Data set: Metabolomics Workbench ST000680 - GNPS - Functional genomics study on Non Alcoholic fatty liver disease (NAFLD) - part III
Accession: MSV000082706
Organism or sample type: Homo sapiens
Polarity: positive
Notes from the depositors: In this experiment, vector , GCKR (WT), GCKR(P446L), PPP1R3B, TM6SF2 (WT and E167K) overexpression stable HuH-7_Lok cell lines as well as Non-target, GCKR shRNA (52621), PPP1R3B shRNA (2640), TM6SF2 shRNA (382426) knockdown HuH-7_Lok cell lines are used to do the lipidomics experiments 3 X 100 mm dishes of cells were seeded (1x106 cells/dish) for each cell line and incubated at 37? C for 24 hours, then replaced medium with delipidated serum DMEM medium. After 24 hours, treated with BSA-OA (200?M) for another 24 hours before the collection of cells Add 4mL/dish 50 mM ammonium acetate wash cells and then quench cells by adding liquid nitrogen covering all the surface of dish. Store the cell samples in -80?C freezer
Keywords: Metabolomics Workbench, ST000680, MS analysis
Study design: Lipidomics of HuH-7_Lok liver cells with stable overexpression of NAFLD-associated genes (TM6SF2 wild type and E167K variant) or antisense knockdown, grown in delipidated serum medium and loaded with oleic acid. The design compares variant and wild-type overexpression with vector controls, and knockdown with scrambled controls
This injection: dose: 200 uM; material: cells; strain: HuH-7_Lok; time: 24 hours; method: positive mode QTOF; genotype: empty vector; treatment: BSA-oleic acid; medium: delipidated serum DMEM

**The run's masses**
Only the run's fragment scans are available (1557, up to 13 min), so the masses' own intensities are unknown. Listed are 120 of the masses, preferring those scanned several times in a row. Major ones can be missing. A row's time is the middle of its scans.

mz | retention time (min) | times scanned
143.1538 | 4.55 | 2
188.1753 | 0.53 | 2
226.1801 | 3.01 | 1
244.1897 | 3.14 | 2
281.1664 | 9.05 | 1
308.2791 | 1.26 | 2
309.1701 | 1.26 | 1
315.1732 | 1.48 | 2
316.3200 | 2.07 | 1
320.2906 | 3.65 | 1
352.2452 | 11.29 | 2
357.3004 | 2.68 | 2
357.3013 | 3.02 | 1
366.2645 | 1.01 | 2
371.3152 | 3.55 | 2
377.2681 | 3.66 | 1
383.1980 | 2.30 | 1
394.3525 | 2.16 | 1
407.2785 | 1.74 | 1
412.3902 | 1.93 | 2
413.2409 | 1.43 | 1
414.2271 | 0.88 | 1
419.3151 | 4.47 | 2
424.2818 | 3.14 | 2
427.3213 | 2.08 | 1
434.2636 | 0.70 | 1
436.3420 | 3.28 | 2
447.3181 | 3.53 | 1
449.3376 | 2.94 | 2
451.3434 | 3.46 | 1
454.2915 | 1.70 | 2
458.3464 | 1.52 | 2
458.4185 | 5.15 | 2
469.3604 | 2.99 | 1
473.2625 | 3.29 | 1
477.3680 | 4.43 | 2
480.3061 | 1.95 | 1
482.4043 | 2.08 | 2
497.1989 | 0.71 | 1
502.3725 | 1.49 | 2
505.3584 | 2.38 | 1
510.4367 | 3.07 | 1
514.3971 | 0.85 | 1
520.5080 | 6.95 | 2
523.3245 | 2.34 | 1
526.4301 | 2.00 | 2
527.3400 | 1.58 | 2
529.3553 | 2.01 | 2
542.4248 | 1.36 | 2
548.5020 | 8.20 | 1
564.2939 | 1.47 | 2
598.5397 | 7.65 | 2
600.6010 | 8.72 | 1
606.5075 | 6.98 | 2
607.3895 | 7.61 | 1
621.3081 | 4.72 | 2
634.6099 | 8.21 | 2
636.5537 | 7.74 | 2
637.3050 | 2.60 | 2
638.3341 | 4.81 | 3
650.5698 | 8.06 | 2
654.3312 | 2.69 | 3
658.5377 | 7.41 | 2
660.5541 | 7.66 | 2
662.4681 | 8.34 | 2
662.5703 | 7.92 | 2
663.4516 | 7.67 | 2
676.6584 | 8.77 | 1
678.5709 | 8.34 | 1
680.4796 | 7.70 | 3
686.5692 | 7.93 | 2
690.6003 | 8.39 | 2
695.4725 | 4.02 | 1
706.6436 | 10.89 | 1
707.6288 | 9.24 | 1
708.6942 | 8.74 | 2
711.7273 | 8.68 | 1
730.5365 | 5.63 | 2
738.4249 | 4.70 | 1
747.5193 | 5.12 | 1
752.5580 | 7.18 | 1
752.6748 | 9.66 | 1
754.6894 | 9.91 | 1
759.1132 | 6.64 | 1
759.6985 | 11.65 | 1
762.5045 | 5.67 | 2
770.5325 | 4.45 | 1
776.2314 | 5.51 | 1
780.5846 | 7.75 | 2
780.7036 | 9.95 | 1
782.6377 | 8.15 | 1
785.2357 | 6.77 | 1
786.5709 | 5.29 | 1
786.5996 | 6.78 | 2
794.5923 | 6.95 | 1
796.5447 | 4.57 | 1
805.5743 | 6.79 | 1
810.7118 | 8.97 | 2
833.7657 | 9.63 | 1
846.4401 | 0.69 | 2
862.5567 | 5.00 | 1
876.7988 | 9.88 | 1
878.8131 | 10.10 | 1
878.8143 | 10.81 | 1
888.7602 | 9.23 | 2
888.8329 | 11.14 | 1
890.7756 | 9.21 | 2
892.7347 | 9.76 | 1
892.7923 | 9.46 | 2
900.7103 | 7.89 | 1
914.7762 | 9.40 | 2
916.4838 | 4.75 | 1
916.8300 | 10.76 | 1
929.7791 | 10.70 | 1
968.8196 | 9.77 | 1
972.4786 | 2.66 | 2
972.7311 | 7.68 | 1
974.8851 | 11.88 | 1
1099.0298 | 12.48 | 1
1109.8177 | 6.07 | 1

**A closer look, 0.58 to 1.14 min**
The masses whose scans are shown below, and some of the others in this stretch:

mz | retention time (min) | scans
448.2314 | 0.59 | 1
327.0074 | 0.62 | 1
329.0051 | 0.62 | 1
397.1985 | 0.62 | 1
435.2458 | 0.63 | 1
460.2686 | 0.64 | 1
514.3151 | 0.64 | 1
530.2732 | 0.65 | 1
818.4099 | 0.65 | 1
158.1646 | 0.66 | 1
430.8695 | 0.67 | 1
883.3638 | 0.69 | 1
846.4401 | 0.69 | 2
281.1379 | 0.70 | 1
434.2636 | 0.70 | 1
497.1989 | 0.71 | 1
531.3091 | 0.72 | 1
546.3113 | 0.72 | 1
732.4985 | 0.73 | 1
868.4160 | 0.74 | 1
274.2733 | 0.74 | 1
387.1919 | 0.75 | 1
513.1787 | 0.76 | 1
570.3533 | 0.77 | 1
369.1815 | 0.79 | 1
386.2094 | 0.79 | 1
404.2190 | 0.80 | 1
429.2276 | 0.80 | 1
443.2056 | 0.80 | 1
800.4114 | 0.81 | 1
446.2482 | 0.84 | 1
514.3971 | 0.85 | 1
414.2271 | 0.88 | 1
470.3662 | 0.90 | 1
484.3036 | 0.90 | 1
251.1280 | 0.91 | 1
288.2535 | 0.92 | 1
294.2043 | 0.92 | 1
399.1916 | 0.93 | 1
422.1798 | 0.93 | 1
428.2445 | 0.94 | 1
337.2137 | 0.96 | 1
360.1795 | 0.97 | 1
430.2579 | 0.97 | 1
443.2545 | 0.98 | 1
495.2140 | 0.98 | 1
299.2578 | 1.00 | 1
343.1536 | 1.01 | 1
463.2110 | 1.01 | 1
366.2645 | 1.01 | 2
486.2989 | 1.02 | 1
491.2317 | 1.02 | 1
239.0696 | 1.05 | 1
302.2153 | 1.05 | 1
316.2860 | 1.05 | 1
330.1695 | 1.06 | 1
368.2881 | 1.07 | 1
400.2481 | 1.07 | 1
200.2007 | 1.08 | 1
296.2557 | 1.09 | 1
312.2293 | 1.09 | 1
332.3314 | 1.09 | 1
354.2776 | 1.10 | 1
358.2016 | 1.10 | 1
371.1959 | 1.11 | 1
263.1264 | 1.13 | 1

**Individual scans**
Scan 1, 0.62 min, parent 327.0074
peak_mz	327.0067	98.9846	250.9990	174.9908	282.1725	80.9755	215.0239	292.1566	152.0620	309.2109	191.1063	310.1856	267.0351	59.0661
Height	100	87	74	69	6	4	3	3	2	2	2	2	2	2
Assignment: Tentative composition C9H19Cl3O4P+. The call may need more than this one scan.

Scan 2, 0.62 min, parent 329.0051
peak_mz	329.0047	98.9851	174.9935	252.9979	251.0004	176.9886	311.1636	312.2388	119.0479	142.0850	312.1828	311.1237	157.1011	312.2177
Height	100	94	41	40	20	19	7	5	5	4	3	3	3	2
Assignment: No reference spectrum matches. Tentative formulas, best first: C12H10O9P+ 0.57.

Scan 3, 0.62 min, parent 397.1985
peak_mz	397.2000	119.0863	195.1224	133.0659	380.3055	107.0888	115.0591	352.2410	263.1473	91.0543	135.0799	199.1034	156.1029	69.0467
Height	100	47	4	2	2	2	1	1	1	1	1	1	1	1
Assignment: Composition C24H29O5+; not identified further. A better scan would help confirm this.
Assigned peaks:
397.2000: C24H29O5+ precursor
195.1224: C8H19O5+
119.0863: C9H11+

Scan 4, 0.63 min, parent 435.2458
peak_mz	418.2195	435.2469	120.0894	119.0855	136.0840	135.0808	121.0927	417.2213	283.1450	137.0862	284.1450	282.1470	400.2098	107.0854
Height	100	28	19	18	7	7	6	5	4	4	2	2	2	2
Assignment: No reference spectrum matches. No formula scored well. Neutral losses: NH3 to 418.2195. Low-mass fragments fit 135.0808 C9H11O+, 119.0855 C9H11+.

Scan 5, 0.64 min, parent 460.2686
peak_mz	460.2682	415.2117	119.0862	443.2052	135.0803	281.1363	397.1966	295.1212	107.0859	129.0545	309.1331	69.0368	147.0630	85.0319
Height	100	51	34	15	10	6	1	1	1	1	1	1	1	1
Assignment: Tentative composition C26H38NO6+.
Assigned peaks:
460.2682: C26H38NO6+ precursor
415.2117: C24H31O6+ (C2H7N lost)
135.0803: C9H11O+
119.0862: C9H11+

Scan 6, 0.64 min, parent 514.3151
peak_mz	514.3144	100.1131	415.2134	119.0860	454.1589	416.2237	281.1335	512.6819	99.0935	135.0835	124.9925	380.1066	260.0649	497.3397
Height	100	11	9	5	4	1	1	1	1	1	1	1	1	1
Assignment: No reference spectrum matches. No formula scored well. Low-mass fragments fit 119.0860 C9H11+.

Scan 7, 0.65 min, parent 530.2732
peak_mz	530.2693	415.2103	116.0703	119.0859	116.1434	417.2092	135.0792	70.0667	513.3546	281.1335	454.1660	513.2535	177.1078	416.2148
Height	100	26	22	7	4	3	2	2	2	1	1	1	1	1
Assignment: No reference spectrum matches. No formula scored well. Low-mass fragments fit 119.0859 C9H11+, 116.1434 C7H18N+, 116.0703 C5H10NO2+.

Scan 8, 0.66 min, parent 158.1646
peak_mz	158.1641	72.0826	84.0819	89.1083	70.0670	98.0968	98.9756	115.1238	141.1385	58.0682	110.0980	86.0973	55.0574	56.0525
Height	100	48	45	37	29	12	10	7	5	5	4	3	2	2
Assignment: Tentative composition C8H20N3+. The call may need more than this one scan.

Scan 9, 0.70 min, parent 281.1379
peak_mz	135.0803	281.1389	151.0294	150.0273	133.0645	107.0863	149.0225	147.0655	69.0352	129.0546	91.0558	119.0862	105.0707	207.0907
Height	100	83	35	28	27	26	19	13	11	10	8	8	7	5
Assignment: C15H21O5+; most likely C15H20O5 as [M+H]+. No structure assigned.
Assigned peaks:
281.1389: C15H21O5+ precursor
149.0225: C8H5O3+
147.0655: C6H11O4+
135.0803: C9H11O+
133.0645: C9H9O+
129.0546: C6H9O3+
119.0862: C9H11+
107.0863: C8H11+
105.0707: C8H9+

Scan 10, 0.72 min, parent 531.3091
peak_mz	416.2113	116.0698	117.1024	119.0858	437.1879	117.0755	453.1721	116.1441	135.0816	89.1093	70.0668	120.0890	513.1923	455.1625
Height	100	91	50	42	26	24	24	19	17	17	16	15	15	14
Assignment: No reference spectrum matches. No formula scored well. Low-mass fragments fit 119.0858 C9H11+, 117.1024 C5H13N2O+, 116.1441 C7H18N+, 116.0698 C5H10NO2+.

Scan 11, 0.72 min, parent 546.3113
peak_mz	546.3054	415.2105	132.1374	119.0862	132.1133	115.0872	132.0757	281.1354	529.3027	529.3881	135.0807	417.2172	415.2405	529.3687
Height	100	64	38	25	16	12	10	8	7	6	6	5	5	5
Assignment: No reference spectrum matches. No formula scored well. Low-mass fragments fit 135.0807 C9H11O+, 132.1374 C7H18NO+, 132.1133 C5H14N3O+, 119.0862 C9H11+, 115.0872 C5H11N2O+.

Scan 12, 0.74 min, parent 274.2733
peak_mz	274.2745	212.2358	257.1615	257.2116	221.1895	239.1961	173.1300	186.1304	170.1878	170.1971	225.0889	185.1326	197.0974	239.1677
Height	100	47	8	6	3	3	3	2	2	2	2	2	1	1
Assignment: Tentative composition C16H36NO2+. A better scan would help confirm this.
Assigned peaks:
274.2745: C16H36NO2+ precursor
212.2358: C14H30N+ (C2H6O2 lost)

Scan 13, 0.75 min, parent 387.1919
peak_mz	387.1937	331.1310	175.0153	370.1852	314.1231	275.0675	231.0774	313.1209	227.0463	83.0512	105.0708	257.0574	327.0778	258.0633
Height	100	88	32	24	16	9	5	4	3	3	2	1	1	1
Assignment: Tentative composition C21H27N2O5+. A better scan would help confirm this.

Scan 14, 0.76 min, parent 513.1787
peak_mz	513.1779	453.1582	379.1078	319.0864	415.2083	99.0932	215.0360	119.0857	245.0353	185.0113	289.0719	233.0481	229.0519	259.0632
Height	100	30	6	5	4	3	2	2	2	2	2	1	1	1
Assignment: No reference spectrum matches. No formula scored well. Neutral losses: C2H4O2 to 453.1582. Low-mass fragments fit 119.0857 C9H11+.

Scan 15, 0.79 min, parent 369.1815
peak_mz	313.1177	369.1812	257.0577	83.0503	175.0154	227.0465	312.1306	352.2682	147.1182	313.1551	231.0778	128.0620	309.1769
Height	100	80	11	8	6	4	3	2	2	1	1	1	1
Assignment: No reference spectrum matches. Tentative formulas, best first: C19H30O5P+ 0.51; C24H26NaO2+ 0.11. The first would be C19H29O5P as [M+H]+. Under C19H30O5P+: assigned ions: 313.1177 C15H22O5P+, 257.0577 C11H14O5P+, 227.0465 C10H12O4P+, 175.0154 C6H8O4P+.

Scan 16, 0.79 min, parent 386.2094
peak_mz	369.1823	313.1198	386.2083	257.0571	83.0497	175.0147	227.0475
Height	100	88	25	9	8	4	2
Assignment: Tentative composition C19H33NO5P+.
Assigned peaks:
386.2083: C19H33NO5P+ precursor
369.1823: C19H30O5P+ (NH3 lost)
313.1198: C15H22O5P+ (C4H11N lost)
257.0571: C11H14O5P+
83.0497: C5H7O+

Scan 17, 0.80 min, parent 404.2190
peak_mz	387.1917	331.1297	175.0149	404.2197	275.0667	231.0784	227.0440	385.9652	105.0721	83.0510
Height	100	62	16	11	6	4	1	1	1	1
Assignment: Likely metal adduct ion.

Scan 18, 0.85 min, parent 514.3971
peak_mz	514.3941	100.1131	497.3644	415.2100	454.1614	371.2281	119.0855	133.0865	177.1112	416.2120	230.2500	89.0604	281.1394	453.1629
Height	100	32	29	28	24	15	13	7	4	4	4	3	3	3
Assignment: Tentative composition C25H56NO9+. A better scan would help confirm this.

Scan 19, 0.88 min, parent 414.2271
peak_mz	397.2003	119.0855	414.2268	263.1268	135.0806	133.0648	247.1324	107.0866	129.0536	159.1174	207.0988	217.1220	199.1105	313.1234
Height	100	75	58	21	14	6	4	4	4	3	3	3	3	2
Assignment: C24H32NO5+; most likely C24H28O5 as [M+NH4]+. No structure assigned.
Assigned peaks:
414.2268: C24H32NO5+ precursor
397.2003: C24H29O5+ (NH3 lost)
263.1268: C15H19O4+
247.1324: C15H19O3+
135.0806: C9H11O+
133.0648: C9H9O+
119.0855: C9H11+

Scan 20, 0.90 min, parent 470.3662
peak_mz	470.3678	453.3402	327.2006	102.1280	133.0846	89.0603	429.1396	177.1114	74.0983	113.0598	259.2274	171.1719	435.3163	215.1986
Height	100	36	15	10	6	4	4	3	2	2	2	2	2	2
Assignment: Tentative composition C23H52NO8+.
Assigned peaks:
470.3678: C23H52NO8+ precursor
453.3402: C23H49O8+ (NH3 lost)
327.2006: C14H31O8+
177.1114: C8H17O4+
113.0598: C6H9O2+
89.0603: C4H9O2+

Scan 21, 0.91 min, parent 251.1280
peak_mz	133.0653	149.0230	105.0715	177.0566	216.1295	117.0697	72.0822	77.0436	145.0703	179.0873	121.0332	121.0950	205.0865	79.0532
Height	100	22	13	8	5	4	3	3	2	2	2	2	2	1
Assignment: Tentative composition C14H19O4+. The call may need more than this one scan.
Assigned peaks:
149.0230: C8H5O3+
133.0653: C9H9O+

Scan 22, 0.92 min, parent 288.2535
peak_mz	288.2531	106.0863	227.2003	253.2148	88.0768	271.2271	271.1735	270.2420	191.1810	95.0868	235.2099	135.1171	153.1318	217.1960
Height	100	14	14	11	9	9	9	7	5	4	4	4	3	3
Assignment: Tentatively Lauryl diethanolamide, CCCCCCCCCCCC(=O)N(CCO)CCO or a related isomer (C16H33NO3, [M+H]+).
Assigned peaks:
288.2531: C16H34NO3+ precursor
271.2271: C16H31O3+ (NH3 lost)
270.2420: C16H32NO2+ (H2O lost)
253.2148: C16H29O2+ (H2O + NH3 lost)
227.2003: C14H27O2+ (C2H7NO lost)
217.1960: C16H25+
135.1171: C10H15+
106.0863: C4H12NO2+

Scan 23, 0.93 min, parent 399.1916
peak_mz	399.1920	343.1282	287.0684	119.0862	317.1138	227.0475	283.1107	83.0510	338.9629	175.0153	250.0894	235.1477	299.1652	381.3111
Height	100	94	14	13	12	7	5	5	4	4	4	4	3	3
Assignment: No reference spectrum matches. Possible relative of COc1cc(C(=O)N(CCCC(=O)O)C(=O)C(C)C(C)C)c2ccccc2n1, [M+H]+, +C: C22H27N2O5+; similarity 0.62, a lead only. Tentative formulas, best first: C20H32O6P+ 0.32. Neutral losses: C4H8 to 343.1282. Low-mass fragments fit 119.0862 C9H11+.

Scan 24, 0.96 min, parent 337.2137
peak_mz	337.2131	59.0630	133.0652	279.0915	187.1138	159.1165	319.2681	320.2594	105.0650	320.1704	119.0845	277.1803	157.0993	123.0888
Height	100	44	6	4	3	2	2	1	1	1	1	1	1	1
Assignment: Tentative composition C18H34KO3+. This ion alone may not settle the call.

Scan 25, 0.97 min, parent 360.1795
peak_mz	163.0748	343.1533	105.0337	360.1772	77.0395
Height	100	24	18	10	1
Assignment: Tentatively Di(propylene glycol) dibenzoate, CC(COCC(C)OC(=O)c1ccccc1)OC(=O)c1ccccc1 or a related isomer (C20H22O5, [M+NH4]+).
Structure candidates for C20H22O5 [M+NH4]+, most likely first:
Di(propylene glycol) dibenzoate, CC(COCC(C)OC(=O)c1ccccc1)OC(=O)c1ccccc1 0.40
3-(3-benzoyloxypropoxy)propyl benzoate, O=C(OCCCOCCCOC(=O)c1ccccc1)c1ccccc1 0.08
2-(2-benzoyloxypropoxy)propyl benzoate, CC(COC(=O)c1ccccc1)OCC(C)OC(=O)c1ccccc1 0.04
2-(1-benzoyloxypropan-2-yloxy)propyl benzoate, CC(COC(=O)c1ccccc1)OC(C)COC(=O)c1ccccc1 0.03
something else 0.45
Assigned peaks:
360.1772: C20H26NO5+ precursor
343.1533: C20H23O5+ (NH3 lost)
163.0748: C10H11O2+
105.0337: C7H5O+

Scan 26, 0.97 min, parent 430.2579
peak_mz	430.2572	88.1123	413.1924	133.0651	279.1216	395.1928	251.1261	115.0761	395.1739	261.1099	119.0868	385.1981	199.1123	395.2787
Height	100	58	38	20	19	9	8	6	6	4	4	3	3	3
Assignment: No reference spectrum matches. No formula scored well. Low-mass fragments fit 115.0761 C6H11O2+, 88.1123 C5H14N+.

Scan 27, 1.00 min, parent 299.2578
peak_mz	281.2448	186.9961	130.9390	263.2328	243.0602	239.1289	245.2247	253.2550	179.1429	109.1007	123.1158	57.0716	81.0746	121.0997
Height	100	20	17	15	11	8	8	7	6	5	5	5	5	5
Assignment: Tentative composition C18H35O3+. A better scan would help confirm this.

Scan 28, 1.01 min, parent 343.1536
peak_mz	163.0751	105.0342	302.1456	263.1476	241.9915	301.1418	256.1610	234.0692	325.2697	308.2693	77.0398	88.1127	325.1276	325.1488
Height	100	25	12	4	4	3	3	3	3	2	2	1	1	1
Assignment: Elutes with scan 25, and together they fit one molecule, C20H22O5, as [M+NH4]+ there and [M+H]+ here. Tentatively Di(propylene glycol) dibenzoate, CC(COCC(C)OC(=O)c1ccccc1)OC(=O)c1ccccc1 or a related isomer (C20H22O5, [M+H]+). A better scan would help confirm this.
Structure candidates for C20H22O5 [M+H]+, most likely first:
Di(propylene glycol) dibenzoate, CC(COCC(C)OC(=O)c1ccccc1)OC(=O)c1ccccc1 0.30
3-(3-benzoyloxypropoxy)propyl benzoate, O=C(OCCCOCCCOC(=O)c1ccccc1)c1ccccc1 0.03
2-(2-benzoyloxypropoxy)propyl benzoate, CC(COC(=O)c1ccccc1)OCC(C)OC(=O)c1ccccc1 0.03
something else 0.64
Assigned peaks:
163.0751: C10H11O2+
105.0342: C7H5O+

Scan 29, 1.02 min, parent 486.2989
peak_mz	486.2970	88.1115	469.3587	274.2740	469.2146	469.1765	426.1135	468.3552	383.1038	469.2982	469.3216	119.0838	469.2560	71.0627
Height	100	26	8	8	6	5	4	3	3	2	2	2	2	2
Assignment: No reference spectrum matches. No formula scored well. Low-mass fragments fit 88.1115 C5H14N+.

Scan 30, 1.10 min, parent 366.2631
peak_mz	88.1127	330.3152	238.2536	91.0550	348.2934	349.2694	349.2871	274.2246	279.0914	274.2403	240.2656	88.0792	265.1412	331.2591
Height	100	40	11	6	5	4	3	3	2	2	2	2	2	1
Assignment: Tentative composition C21H36NO4+.
Assigned peaks:
238.2536: C16H32N+
91.0550: C7H7+
88.1127: C5H14N+

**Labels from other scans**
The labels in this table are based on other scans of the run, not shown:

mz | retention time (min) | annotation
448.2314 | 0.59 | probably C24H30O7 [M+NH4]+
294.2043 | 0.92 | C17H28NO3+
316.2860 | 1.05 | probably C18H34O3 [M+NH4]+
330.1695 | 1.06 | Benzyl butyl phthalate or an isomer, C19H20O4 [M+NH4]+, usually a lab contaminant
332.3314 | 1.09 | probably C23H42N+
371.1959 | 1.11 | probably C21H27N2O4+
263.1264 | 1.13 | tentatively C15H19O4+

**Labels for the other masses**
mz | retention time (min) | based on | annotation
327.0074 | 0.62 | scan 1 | tentatively C9H19Cl3O4P+
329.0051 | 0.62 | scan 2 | unknown
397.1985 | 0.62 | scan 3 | probably C24H29O5+
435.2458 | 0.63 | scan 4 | unknown
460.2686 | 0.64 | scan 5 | tentatively C26H38NO6+
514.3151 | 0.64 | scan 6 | unknown
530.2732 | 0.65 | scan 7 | unknown
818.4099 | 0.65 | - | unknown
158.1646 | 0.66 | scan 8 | tentatively C8H20N3+
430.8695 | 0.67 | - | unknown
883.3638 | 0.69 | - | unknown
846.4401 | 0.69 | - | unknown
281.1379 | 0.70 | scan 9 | probably C15H20O5 [M+H]+
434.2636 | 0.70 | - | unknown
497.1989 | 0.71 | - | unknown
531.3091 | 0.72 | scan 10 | unknown
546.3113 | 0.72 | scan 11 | unknown
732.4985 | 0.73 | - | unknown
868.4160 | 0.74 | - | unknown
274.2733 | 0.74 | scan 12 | tentatively C16H36NO2+
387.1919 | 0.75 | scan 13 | tentatively C21H27N2O5+
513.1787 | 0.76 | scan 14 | unknown
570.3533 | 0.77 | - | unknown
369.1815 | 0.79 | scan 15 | unknown
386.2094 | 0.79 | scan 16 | tentatively C19H33NO5P+
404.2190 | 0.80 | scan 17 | probably a metal adduct ion
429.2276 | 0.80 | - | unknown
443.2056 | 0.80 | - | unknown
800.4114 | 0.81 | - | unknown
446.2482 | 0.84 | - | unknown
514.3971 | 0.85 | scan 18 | tentatively C25H56NO9+
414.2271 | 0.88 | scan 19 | probably C24H28O5 [M+NH4]+
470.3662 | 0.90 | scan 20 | tentatively C23H52NO8+
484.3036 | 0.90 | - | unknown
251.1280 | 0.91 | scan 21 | tentatively C14H19O4+
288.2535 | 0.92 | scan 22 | tentatively Lauryl diethanolamide or an isomer, C16H33NO3 [M+H]+, usually a lab contaminant
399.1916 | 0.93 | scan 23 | unknown
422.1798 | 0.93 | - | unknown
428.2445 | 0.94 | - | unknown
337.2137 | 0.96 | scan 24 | tentatively C18H34KO3+
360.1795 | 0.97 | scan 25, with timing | probably [M+NH4]+ of the molecule that gives 343.1536 (tentatively Di(propylene glycol) dibenzoate or an isomer), usually a lab contaminant
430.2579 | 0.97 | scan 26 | unknown
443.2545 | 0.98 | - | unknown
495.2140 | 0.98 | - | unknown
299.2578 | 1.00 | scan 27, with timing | probably [M+H]+ of the molecule that gives 316.2860 (C18H34O3)
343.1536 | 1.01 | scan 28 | tentatively Di(propylene glycol) dibenzoate or an isomer, C20H22O5 [M+H]+, usually a lab contaminant
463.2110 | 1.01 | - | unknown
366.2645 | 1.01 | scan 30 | tentatively C21H36NO4+
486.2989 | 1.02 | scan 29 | unknown
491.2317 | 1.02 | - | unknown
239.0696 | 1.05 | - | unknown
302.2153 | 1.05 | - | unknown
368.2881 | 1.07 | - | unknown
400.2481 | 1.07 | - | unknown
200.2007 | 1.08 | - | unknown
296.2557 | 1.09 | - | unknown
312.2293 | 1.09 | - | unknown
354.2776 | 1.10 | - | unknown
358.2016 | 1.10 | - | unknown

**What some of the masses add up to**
- At 1.01 min, 2 masses probably come from one molecule, tentatively Di(propylene glycol) dibenzoate or an isomer (C20H22O5), usually a lab contaminant: 343.1536 [M+H]+ and 360.1795 [M+NH4]+.
- At 1.05 min, 2 masses probably come from one molecule, C18H34O3: 316.2860 [M+NH4]+ and 299.2578 [M+H]+.